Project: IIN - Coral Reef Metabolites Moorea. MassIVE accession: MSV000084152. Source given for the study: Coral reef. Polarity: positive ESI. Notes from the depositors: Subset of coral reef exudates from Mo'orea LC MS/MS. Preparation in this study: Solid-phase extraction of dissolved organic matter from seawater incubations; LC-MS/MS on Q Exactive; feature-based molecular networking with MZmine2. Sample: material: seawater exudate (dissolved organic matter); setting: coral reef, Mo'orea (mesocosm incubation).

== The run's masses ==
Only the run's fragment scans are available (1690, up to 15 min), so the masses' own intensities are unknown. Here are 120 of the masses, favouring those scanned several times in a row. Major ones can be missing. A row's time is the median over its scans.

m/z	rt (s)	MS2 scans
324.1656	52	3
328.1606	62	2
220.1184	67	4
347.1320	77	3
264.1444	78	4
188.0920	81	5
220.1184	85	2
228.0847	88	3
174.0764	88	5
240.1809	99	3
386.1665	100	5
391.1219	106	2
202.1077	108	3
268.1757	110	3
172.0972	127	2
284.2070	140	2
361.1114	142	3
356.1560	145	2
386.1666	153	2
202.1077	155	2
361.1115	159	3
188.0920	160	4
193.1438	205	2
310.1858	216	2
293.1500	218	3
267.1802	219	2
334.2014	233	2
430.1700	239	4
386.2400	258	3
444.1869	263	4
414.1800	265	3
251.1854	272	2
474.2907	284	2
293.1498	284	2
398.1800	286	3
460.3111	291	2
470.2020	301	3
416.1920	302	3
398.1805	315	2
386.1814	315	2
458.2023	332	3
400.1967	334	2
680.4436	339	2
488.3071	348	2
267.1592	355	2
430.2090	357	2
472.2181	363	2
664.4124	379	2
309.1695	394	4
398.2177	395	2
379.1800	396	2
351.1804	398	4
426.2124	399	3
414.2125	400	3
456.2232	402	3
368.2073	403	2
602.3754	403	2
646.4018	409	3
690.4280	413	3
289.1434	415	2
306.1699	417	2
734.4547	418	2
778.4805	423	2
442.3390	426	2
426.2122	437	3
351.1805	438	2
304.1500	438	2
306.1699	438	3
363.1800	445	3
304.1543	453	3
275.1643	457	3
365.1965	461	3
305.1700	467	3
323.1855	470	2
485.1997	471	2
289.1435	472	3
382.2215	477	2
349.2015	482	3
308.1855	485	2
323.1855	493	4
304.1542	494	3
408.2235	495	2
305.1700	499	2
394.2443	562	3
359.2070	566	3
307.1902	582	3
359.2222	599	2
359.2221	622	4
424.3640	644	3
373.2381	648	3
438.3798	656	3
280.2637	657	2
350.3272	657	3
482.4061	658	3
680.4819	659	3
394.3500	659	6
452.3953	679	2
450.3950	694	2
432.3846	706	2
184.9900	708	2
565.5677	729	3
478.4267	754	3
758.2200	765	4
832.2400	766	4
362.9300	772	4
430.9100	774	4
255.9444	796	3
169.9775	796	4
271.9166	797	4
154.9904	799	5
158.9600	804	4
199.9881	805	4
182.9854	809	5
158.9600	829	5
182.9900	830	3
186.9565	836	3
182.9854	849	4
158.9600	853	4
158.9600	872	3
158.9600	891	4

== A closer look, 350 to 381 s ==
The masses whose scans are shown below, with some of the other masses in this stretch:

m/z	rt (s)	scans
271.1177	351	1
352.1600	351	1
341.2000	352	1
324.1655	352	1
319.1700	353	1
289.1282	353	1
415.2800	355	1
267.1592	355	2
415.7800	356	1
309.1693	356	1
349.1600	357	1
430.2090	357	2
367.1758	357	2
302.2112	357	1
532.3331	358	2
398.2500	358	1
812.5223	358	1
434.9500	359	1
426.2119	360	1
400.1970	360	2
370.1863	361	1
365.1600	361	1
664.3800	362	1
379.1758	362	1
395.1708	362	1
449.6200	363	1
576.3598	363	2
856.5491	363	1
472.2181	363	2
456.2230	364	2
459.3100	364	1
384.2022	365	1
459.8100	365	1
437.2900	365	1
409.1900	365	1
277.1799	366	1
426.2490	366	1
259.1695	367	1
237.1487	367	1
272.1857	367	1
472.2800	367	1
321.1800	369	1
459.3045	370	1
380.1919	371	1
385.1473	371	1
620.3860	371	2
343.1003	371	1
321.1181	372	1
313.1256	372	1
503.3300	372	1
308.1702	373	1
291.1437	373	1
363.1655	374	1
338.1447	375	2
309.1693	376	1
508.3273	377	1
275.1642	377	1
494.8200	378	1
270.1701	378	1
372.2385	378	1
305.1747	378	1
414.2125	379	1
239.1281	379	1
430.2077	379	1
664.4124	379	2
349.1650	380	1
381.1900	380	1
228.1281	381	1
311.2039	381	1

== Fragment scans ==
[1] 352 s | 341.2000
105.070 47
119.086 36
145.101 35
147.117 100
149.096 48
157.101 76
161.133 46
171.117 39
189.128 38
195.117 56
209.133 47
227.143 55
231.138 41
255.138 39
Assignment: Fragments with one fitting formula: 171.117 C13H15+, 161.133 C12H17+, 157.101 C12H13+, 149.096 C10H13O+, 147.117 C11H15+, 145.101 C11H13+, 119.086 C9H11+, 105.070 C8H9+. Formula: undetermined. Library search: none.

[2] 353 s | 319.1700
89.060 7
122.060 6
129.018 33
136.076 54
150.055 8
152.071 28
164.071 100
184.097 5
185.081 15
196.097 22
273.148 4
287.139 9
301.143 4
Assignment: Fragments with one fitting formula: 89.060 C4H9O2+. Formula: undetermined. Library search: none.

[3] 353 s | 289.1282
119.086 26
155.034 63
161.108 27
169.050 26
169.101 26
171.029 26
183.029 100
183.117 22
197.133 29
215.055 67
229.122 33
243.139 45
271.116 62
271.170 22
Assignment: Best ion formula, uncertain: C13H21O7+. This ion alone may not settle the call. Confidence 0.81.
Assigned peaks: 215.055 = C9H11O6+ loss of C4H10O; 171.029 = C7H7O5+; 169.050 = C8H9O4+; 155.034 = C7H7O4+; 119.086 = C9H11+

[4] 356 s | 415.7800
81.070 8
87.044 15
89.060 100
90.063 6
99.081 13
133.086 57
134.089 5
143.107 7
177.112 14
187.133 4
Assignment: Fragments with one fitting formula: 143.107 C8H15O2+, 133.086 C6H13O3+, 99.081 C6H11O+, 89.060 C4H9O2+, 87.044 C4H7O2+, 81.070 C6H9+. Often a marker: 133.086 (polyethylene glycol unit), 89.060 (polyethylene glycol unit); isomers are possible. Formula: undetermined. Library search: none.

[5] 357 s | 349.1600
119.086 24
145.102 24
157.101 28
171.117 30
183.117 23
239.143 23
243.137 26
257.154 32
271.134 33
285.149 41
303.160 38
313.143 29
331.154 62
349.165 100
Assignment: Probably not a sample metabolite as such: calcium adduct ion, CaC14H31NO4S+. Confidence 0.60.

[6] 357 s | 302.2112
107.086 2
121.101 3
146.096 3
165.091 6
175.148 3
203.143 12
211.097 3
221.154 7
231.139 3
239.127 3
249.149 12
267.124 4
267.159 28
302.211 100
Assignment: Fragments with one fitting formula: 146.096 C10H12N+, 121.101 C9H13+, 107.086 C8H11+. Formula: undetermined. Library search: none.

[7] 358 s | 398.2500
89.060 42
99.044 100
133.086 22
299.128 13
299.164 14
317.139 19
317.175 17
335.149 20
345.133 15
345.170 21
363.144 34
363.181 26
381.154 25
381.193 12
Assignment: Fragments with one fitting formula: 133.086 C6H13O3+, 99.044 C5H7O2+, 89.060 C4H9O2+. Often a marker: 133.086 (polyethylene glycol unit), 89.060 (polyethylene glycol unit); isomers are possible. Formula: undetermined. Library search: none.

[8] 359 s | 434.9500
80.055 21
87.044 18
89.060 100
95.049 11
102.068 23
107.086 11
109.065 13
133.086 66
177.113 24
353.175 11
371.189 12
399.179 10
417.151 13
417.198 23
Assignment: Fragments with one fitting formula: 133.086 C6H13O3+, 109.065 C7H9O+, 107.086 C8H11+, 95.049 C6H7O+, 89.060 C4H9O2+, 87.044 C4H7O2+. Often a marker: 133.086 (polyethylene glycol unit), 89.060 (polyethylene glycol unit); isomers are possible. Formula: undetermined. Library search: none.

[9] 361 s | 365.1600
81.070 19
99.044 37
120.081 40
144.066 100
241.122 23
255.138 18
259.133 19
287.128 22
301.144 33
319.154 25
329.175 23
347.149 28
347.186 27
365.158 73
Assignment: Mass differences fit H2O to 347.149, CH2O2 to 319.154, CH2O2 + H2O to 301.144. Fragments with one fitting formula: 144.066 C6H10NO3+, 120.081 C8H10N+, 99.044 C5H7O2+, 81.070 C6H9+. Often a marker: 120.081 (phenylalanine immonium); isomers are possible. Formula: undetermined. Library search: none.

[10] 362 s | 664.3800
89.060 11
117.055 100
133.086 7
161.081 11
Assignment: Fragments with one fitting formula: 161.081 C7H13O4+, 133.086 C6H13O3+, 117.055 C5H9O3+, 89.060 C4H9O2+. Formula: undetermined. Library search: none.

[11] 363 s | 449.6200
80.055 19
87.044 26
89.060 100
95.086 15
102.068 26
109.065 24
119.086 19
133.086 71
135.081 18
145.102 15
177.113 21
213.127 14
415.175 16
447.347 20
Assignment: Fragments with one fitting formula: 145.102 C11H13+, 135.081 C9H11O+, 133.086 C6H13O3+, 119.086 C9H11+, 109.065 C7H9O+, 95.086 C7H11+, 89.060 C4H9O2+, 87.044 C4H7O2+. Often a marker: 133.086 (polyethylene glycol unit), 89.060 (polyethylene glycol unit); isomers are possible. Formula: undetermined. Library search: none.

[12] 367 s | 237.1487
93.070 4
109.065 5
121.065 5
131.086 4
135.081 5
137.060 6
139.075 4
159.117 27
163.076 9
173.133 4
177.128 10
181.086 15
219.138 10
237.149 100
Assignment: Likely formula C14H20O3 ([M+H]+, ion C14H21O3+). Confidence 0.90.
Assigned peaks: 237.149 = precursor; 219.138 = C14H19O2+ loss of H2O; 181.086 = C10H13O3+ loss of C4H8; 177.128 = C12H17O+ loss of C2H4O2; 173.133 = C13H17+ loss of CH2O2 + H2O; 163.076 = C10H11O2+ loss of C4H10O; 159.117 = C12H15+ loss of C2H6O3; 139.075 = C8H11O2+ loss of C6H10O; 137.060 = C8H9O2+; 135.081 = C9H11O+; 131.086 = C10H11+; 121.065 = C8H9O+; 109.065 = C7H9O+; 93.070 = C7H9+

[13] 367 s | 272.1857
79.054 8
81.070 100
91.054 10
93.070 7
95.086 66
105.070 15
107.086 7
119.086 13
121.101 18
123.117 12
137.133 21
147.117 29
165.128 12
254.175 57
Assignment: Composition C14H26NO4+; not identified further. Confidence 0.99.
Assigned peaks: 254.175 = C14H24NO3+ loss of H2O; 165.128 = C11H17O+; 147.117 = C11H15+; 137.133 = C10H17+; 123.117 = C9H15+; 121.101 = C9H13+; 119.086 = C9H11+; 107.086 = C8H11+; 105.070 = C8H9+; 95.086 = C7H11+; 93.070 = C7H9+; 91.054 = C7H7+; 81.070 = C6H9+; 79.054 = C6H7+

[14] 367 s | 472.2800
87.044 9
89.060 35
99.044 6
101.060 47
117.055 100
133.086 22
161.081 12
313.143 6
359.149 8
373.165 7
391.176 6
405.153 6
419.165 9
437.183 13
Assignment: Fragments with one fitting formula: 161.081 C7H13O4+, 133.086 C6H13O3+, 117.055 C5H9O3+, 101.060 C5H9O2+, 99.044 C5H7O2+, 89.060 C4H9O2+, 87.044 C4H7O2+. Often a marker: 133.086 (polyethylene glycol unit), 89.060 (polyethylene glycol unit); isomers are possible. Formula: undetermined. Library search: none.

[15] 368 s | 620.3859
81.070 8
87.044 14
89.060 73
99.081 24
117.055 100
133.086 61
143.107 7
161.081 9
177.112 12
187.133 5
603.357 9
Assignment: Likely formula C27H54O14 ([M+NH4]+, ion C27H58NO14+). Confidence 0.99.
Assigned peaks: 187.133 = C10H19O3+; 177.112 = C8H17O4+; 161.081 = C7H13O4+; 143.107 = C8H15O2+; 133.086 = C6H13O3+; 117.055 = C5H9O3+; 99.081 = C6H11O+; 89.060 = C4H9O2+; 87.044 = C4H7O2+; 81.070 = C6H9+

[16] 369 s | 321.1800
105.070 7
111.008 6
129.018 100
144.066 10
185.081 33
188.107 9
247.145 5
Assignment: Fragments with one fitting formula: 144.066 C6H10NO3+, 111.008 C5H3O3+, 105.070 C8H9+. Candidate ion formulas, none certain: C17H25N2O4+, score 0.09. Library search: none.

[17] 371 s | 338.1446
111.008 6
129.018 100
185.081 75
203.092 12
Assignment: Likely formula C13H20O9 ([M+NH4]+, ion C13H24NO9+). Confidence 0.99. Class: Carboxylic acids and derivatives.
Structure candidates for C13H20O9 [M+NH4]+, most likely first: CCCCOC(=O)CC(O)(CC(=O)OC(C)C(=O)O)C(=O)O (in silico) (0.10); CCOC(=O)CC(O)(CC(=O)OCC(=O)OC)C(=O)OCC (0.04); not listed (0.86)
Assigned peaks: 203.092 = C9H15O5+; 185.081 = C9H13O4+; 129.018 = C5H5O4+; 111.008 = C5H3O3+

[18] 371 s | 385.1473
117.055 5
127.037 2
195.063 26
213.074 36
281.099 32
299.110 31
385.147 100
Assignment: [M+Na]+ of C16H26O9, probably CC(O)CC(=O)OC(C)CC(=O)OC(C)CC(=O)OC(C)CC(=O)O. Confidence 0.78. Class: Carboxylic acids and derivatives.
Structure candidates for C16H26O9 [M+Na]+, most likely first: CC(O)CC(=O)OC(C)CC(=O)OC(C)CC(=O)OC(C)CC(=O)O (0.78); not listed (0.22)
Assigned peaks: 385.147 = precursor; 299.110 = C12H20NaO7+ loss of C4H6O2; 281.099 = C12H18NaO6+; 213.074 = C8H14NaO5+; 195.063 = C8H12NaO4+; 127.037 = C4H8NaO3+; 117.055 = C5H9O3+

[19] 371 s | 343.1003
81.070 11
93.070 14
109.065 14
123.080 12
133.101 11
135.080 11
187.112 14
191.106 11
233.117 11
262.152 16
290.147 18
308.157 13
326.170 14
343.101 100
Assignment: Elutes with scan 17, and the two masses fit one molecule, C13H20O9, as [M+NH4]+ there and [M+Na]+ here. That would make the ion C13H20NaO9+.
Assigned peaks: 343.101 = precursor; 191.106 = C12H15O2+; 135.080 = C9H11O+; 133.101 = C10H13+; 123.080 = C8H11O+; 109.065 = C7H9O+; 93.070 = C7H9+; 81.070 = C6H9+

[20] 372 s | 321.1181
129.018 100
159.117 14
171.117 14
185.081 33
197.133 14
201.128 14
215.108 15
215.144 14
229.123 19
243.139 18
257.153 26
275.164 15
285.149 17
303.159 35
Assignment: Composition C13H21O9+; not identified further. This ion alone may not settle the call.

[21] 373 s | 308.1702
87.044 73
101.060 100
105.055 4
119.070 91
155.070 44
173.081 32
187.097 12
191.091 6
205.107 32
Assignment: Tentatively COC(=O)CC(C)OC(=O)CC(C)OC(=O)CC(C)O (C13H22O7, [M+NH4]+). Confidence 0.51. Class: Carboxylic acids and derivatives.
Structure candidates for C13H22O7 [M+NH4]+, most likely first: COC(=O)CC(C)OC(=O)CC(C)OC(=O)CC(C)O (0.51); not listed (0.49)
Assigned peaks: 205.107 = C9H17O5+; 191.091 = C8H15O5+; 187.097 = C9H15O4+; 173.081 = C8H13O4+; 155.070 = C8H11O3+; 119.070 = C5H11O3+; 105.055 = C4H9O3+; 101.060 = C5H9O2+; 87.044 = C4H7O2+

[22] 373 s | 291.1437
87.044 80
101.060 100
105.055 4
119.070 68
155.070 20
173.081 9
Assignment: Comes out with scan 21, and together they fit one molecule, C13H22O7, as [M+NH4]+ there and [M+H]+ here. So this ion is probably C13H23O7+.
Assigned peaks: 173.081 = C8H13O4+; 155.070 = C8H11O3+; 119.070 = C5H11O3+; 105.055 = C4H9O3+; 101.060 = C5H9O2+; 87.044 = C4H7O2+

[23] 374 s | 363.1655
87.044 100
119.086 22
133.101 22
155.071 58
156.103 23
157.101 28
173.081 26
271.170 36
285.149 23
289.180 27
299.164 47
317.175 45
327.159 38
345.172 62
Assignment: Comes out with scan 18, and the two masses fit one molecule, C16H26O9, as [M+Na]+ there and [M+H]+ here. [M+H]+ of C16H26O9; a weak lead is CC(O)CC(=O)OC(C)CC(=O)OC(C)CC(=O)OC(C)CC(=O)O or something close to it. Confidence 0.51.
Structure candidates for C16H26O9 [M+H]+, most likely first: CC(O)CC(=O)OC(C)CC(=O)OC(C)CC(=O)OC(C)CC(=O)O (0.35); not listed (0.65)
Assigned peaks: 173.081 = C8H13O4+; 157.101 = C12H13+; 155.071 = C8H11O3+; 133.101 = C10H13+; 119.086 = C9H11+; 87.044 = C4H7O2+

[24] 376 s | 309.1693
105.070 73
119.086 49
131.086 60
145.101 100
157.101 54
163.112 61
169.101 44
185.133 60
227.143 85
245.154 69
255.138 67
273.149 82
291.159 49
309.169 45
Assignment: Composition C17H25O5+; not identified further. Confidence 1.00.
Assigned peaks: 309.169 = precursor; 291.159 = C17H23O4+ loss of H2O; 273.149 = C17H21O3+ loss of 2 H2O; 255.138 = C17H19O2+ loss of 3 H2O; 245.154 = C16H21O2+ loss of CH2O2 + H2O; 227.143 = C16H19O+; 185.133 = C14H17+; 169.101 = C13H13+; 163.112 = C11H15O+; 157.101 = C12H13+; 145.101 = C11H13+; 131.086 = C10H11+; 119.086 = C9H11+; 105.070 = C8H9+

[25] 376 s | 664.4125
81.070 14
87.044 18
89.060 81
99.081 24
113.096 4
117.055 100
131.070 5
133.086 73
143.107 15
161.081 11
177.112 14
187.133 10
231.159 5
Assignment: Likely formula C29H58O15 ([M+NH4]+, ion C29H62NO15+). Confidence 0.91.
Assigned peaks: 231.159 = C12H23O4+; 187.133 = C10H19O3+; 177.112 = C8H17O4+; 161.081 = C7H13O4+; 143.107 = C8H15O2+; 133.086 = C6H13O3+; 131.070 = C6H11O3+; 117.055 = C5H9O3+; 113.096 = C7H13O+; 99.081 = C6H11O+; 89.060 = C4H9O2+; 87.044 = C4H7O2+; 81.070 = C6H9+

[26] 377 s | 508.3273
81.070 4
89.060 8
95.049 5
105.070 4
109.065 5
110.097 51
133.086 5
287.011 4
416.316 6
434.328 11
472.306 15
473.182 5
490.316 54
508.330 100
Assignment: Composition C28H46NO7+; not identified further. Confidence 1.00.
Assigned peaks: 508.330 = precursor; 490.316 = C28H44NO6+ loss of H2O; 472.306 = C28H42NO5+ loss of 2 H2O; 434.328 = C26H44NO4+ loss of C2H2O3; 416.316 = C26H42NO3+ loss of C2H4O4; 110.097 = C7H12N+; 109.065 = C7H9O+; 105.070 = C8H9+; 95.049 = C6H7O+; 81.070 = C6H9+

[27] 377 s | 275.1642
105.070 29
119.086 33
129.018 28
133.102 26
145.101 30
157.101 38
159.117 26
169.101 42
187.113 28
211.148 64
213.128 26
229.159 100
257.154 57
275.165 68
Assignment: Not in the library, but it fragments like Damsin (C=C1C(=O)OC2C1CCC(C)C1CCC(=O)C12C) offset by +26.0157 = +C2H2. That gives C17H22O3 ([M+H]+). Likely change: C2H2 more (two carbons and a double bond). The scaffold is a hypothesis.
Assigned peaks: 275.165 = precursor; 257.154 = C17H21O2+ loss of H2O; 229.159 = C16H21O+ loss of CH2O2; 213.128 = C15H17O+ loss of C2H6O2; 211.148 = C16H19+ loss of CH2O2 + H2O; 187.113 = C13H15O+ loss of C4H8O2; 169.101 = C13H13+; 159.117 = C12H15+; 157.101 = C12H13+; 145.101 = C11H13+; 133.102 = C10H13+; 119.086 = C9H11+; 105.070 = C8H9+

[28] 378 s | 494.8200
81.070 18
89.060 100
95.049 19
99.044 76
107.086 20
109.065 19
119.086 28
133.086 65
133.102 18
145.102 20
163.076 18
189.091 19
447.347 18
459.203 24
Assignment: Fragments with one fitting formula: 145.102 C11H13+, 133.102 C10H13+, 133.086 C6H13O3+, 119.086 C9H11+, 109.065 C7H9O+, 107.086 C8H11+, 99.044 C5H7O2+, 95.049 C6H7O+, 89.060 C4H9O2+, 81.070 C6H9+. Often a marker: 133.086 (polyethylene glycol unit), 89.060 (polyethylene glycol unit); isomers are possible. Formula: undetermined. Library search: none.

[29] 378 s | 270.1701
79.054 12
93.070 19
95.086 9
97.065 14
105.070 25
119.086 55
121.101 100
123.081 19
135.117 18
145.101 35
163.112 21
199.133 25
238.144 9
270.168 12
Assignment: Composition C14H24NO4+; not identified further. Confidence 1.00.
Assigned peaks: 270.168 = precursor; 238.144 = C13H20NO3+ loss of CH4O; 199.133 = C11H19O3+ loss of C3H5NO; 163.112 = C11H15O+; 145.101 = C11H13+; 135.117 = C10H15+; 123.081 = C8H11O+; 121.101 = C9H13+; 119.086 = C9H11+; 105.070 = C8H9+; 97.065 = C6H9O+; 95.086 = C7H11+; 93.070 = C7H9+; 79.054 = C6H7+

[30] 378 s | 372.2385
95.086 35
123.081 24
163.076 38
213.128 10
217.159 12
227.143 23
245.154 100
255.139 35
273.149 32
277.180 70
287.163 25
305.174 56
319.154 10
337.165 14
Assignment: Likely formula C19H30O6 ([M+NH4]+, ion C19H34NO6+). Confidence 0.98.
Assigned peaks: 305.174 = C18H25O4+; 277.180 = C17H25O3+; 273.149 = C17H21O3+; 255.139 = C17H19O2+; 245.154 = C16H21O2+; 227.143 = C16H19O+; 163.076 = C10H11O2+; 123.081 = C8H11O+; 95.086 = C7H11+

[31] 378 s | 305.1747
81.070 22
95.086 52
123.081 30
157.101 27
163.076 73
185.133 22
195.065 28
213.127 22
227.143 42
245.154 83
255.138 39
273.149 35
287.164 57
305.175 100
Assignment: Composition C18H25O4+; not identified further. Confidence 0.99.
Assigned peaks: 305.175 = precursor; 287.164 = C18H23O3+ loss of H2O; 273.149 = C17H21O3+ loss of CH4O; 255.138 = C17H19O2+; 245.154 = C16H21O2+ loss of C2H4O2; 227.143 = C16H19O+ loss of C2H6O3; 213.127 = C15H17O+ loss of C3H8O3; 195.065 = C10H11O4+; 185.133 = C14H17+; 163.076 = C10H11O2+; 157.101 = C12H13+; 123.081 = C8H11O+; 95.086 = C7H11+; 81.070 = C6H9+

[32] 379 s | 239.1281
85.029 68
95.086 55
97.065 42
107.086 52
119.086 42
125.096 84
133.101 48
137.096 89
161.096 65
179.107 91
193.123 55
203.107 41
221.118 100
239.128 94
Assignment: Likely formula C13H18O4 ([M+H]+, ion C13H19O4+). Confidence 0.96.
Assigned peaks: 239.128 = precursor; 221.118 = C13H17O3+ loss of H2O; 203.107 = C13H15O2+ loss of 2 H2O; 193.123 = C12H17O2+ loss of CH2O2; 179.107 = C11H15O2+ loss of C2H4O2; 161.096 = C11H13O+ loss of C2H6O3; 137.096 = C9H13O+; 133.101 = C10H13+; 125.096 = C8H13O+; 119.086 = C9H11+; 107.086 = C8H11+; 97.065 = C6H9O+; 95.086 = C7H11+; 85.029 = C4H5O2+

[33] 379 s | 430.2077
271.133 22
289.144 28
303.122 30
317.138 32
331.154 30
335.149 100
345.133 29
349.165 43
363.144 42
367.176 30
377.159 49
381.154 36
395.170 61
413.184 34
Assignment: Likely formula C20H28O9 ([M+NH4]+, ion C20H32NO9+). Confidence 0.96.
Assigned peaks: 395.170 = C20H27O8+ loss of H2O + NH3; 381.154 = C19H25O8+; 377.159 = C20H25O7+ loss of 2 H2O + NH3; 367.176 = C19H27O7+ loss of CH5NO2; 363.144 = C19H23O7+; 349.165 = C19H25O6+; 345.133 = C19H21O6+; 335.149 = C18H23O6+; 331.154 = C19H23O5+; 317.138 = C18H21O5+; 303.122 = C17H19O5+; 289.144 = C17H21O4+; 271.133 = C17H19O3+

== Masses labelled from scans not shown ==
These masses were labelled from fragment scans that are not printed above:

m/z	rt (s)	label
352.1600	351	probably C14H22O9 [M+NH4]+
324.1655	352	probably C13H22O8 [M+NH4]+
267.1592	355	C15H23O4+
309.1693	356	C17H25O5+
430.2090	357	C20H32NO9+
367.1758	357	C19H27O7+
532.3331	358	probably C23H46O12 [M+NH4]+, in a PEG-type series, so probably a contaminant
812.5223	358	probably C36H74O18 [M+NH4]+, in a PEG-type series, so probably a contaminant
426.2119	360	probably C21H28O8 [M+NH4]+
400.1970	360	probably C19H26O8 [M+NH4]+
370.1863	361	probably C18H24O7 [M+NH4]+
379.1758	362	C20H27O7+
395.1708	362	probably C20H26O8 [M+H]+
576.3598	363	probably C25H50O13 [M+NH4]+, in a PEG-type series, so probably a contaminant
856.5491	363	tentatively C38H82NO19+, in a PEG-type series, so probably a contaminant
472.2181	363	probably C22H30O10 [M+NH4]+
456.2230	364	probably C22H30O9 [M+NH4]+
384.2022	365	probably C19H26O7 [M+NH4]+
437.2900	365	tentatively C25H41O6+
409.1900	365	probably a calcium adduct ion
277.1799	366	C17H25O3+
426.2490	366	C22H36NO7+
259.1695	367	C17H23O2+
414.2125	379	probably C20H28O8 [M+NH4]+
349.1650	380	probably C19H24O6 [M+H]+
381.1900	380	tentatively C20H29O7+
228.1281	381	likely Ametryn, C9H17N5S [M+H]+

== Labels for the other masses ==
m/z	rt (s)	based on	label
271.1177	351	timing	probably [M+H-2H2O]+ of the molecule that gives 324.1655 (C13H22O8)
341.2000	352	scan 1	unlabelled
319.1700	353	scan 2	unlabelled
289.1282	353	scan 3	tentatively C13H21O7+
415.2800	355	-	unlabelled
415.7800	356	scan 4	unlabelled
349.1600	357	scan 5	probably a calcium adduct ion
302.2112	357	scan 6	unlabelled
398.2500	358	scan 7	unlabelled
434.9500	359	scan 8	unlabelled
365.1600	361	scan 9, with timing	probably [M+H-H2O]+ of the molecule that gives 400.1970 (C19H26O8)
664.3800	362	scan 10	unlabelled
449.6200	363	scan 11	unlabelled
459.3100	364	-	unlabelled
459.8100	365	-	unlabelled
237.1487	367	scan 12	probably C14H20O3 [M+H]+
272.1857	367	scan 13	C14H26NO4+
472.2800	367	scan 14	unlabelled
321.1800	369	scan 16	unlabelled
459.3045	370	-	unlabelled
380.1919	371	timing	probably [M+NH4]+ of the molecule that gives 385.1473 (C16H26O9)
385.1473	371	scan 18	likely CC(O)CC(=O)OC(C)CC(=O)OC(C)CC(=O)OC(C)CC(=O)O, C16H26O9 [M+Na]+
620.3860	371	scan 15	probably C27H54O14 [M+NH4]+, in a PEG-type series, so probably a contaminant
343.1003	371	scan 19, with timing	probably [M+Na]+ of the molecule that gives 338.1447 (C13H20O9)
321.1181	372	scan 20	probably C13H21O9+
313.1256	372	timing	probably [M+Na]+ of the molecule that gives 308.1702 (tentatively COC(=O)CC(C)OC(=O)CC(C)OC(=O)CC(C)O)
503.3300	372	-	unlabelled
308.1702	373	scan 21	tentatively COC(=O)CC(C)OC(=O)CC(C)OC(=O)CC(C)O, C13H22O7 [M+NH4]+
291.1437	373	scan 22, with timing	probably [M+H]+ of the molecule that gives 308.1702 (tentatively COC(=O)CC(C)OC(=O)CC(C)OC(=O)CC(C)O)
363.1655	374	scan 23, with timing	probably [M+H]+ of the molecule that gives 385.1473 (C16H26O9)
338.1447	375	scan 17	probably C13H20O9 [M+NH4]+
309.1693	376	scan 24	C17H25O5+
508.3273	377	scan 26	C28H46NO7+
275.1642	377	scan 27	probably C17H22O3 [M+H]+
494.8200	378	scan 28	unlabelled
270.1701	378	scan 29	C14H24NO4+
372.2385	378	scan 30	probably C19H30O6 [M+NH4]+
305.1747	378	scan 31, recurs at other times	C18H25O4+ (perhaps background, or a peak's tail)
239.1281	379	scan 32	probably C13H18O4 [M+H]+
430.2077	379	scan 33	probably C20H28O9 [M+NH4]+
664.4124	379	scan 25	probably C29H58O15 [M+NH4]+, in a PEG-type series, so probably a contaminant
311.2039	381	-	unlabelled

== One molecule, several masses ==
- At 352 s, 2 masses probably come from one molecule, C13H22O8: 324.1655 [M+NH4]+ and 271.1177 [M+H-2H2O]+.
- At 360 s, 2 masses probably come from one molecule, C19H26O8: 400.1970 [M+NH4]+ and 365.1600 [M+H-H2O]+.
- At 371 s, 3 masses probably come from one molecule, likely CC(O)CC(=O)OC(C)CC(=O)OC(C)CC(=O)OC(C)CC(=O)O (C16H26O9): 385.1473 [M+Na]+, 363.1655 [M+H]+ and 380.1919 [M+NH4]+.
- At 373 s, 3 masses probably come from one molecule, tentatively COC(=O)CC(C)OC(=O)CC(C)OC(=O)CC(C)O (C13H22O7): 308.1702 [M+NH4]+, 291.1437 [M+H]+ and 313.1256 [M+Na]+.
- At 375 s, 2 masses probably come from one molecule, C13H20O9: 338.1447 [M+NH4]+ and 343.1003 [M+Na]+.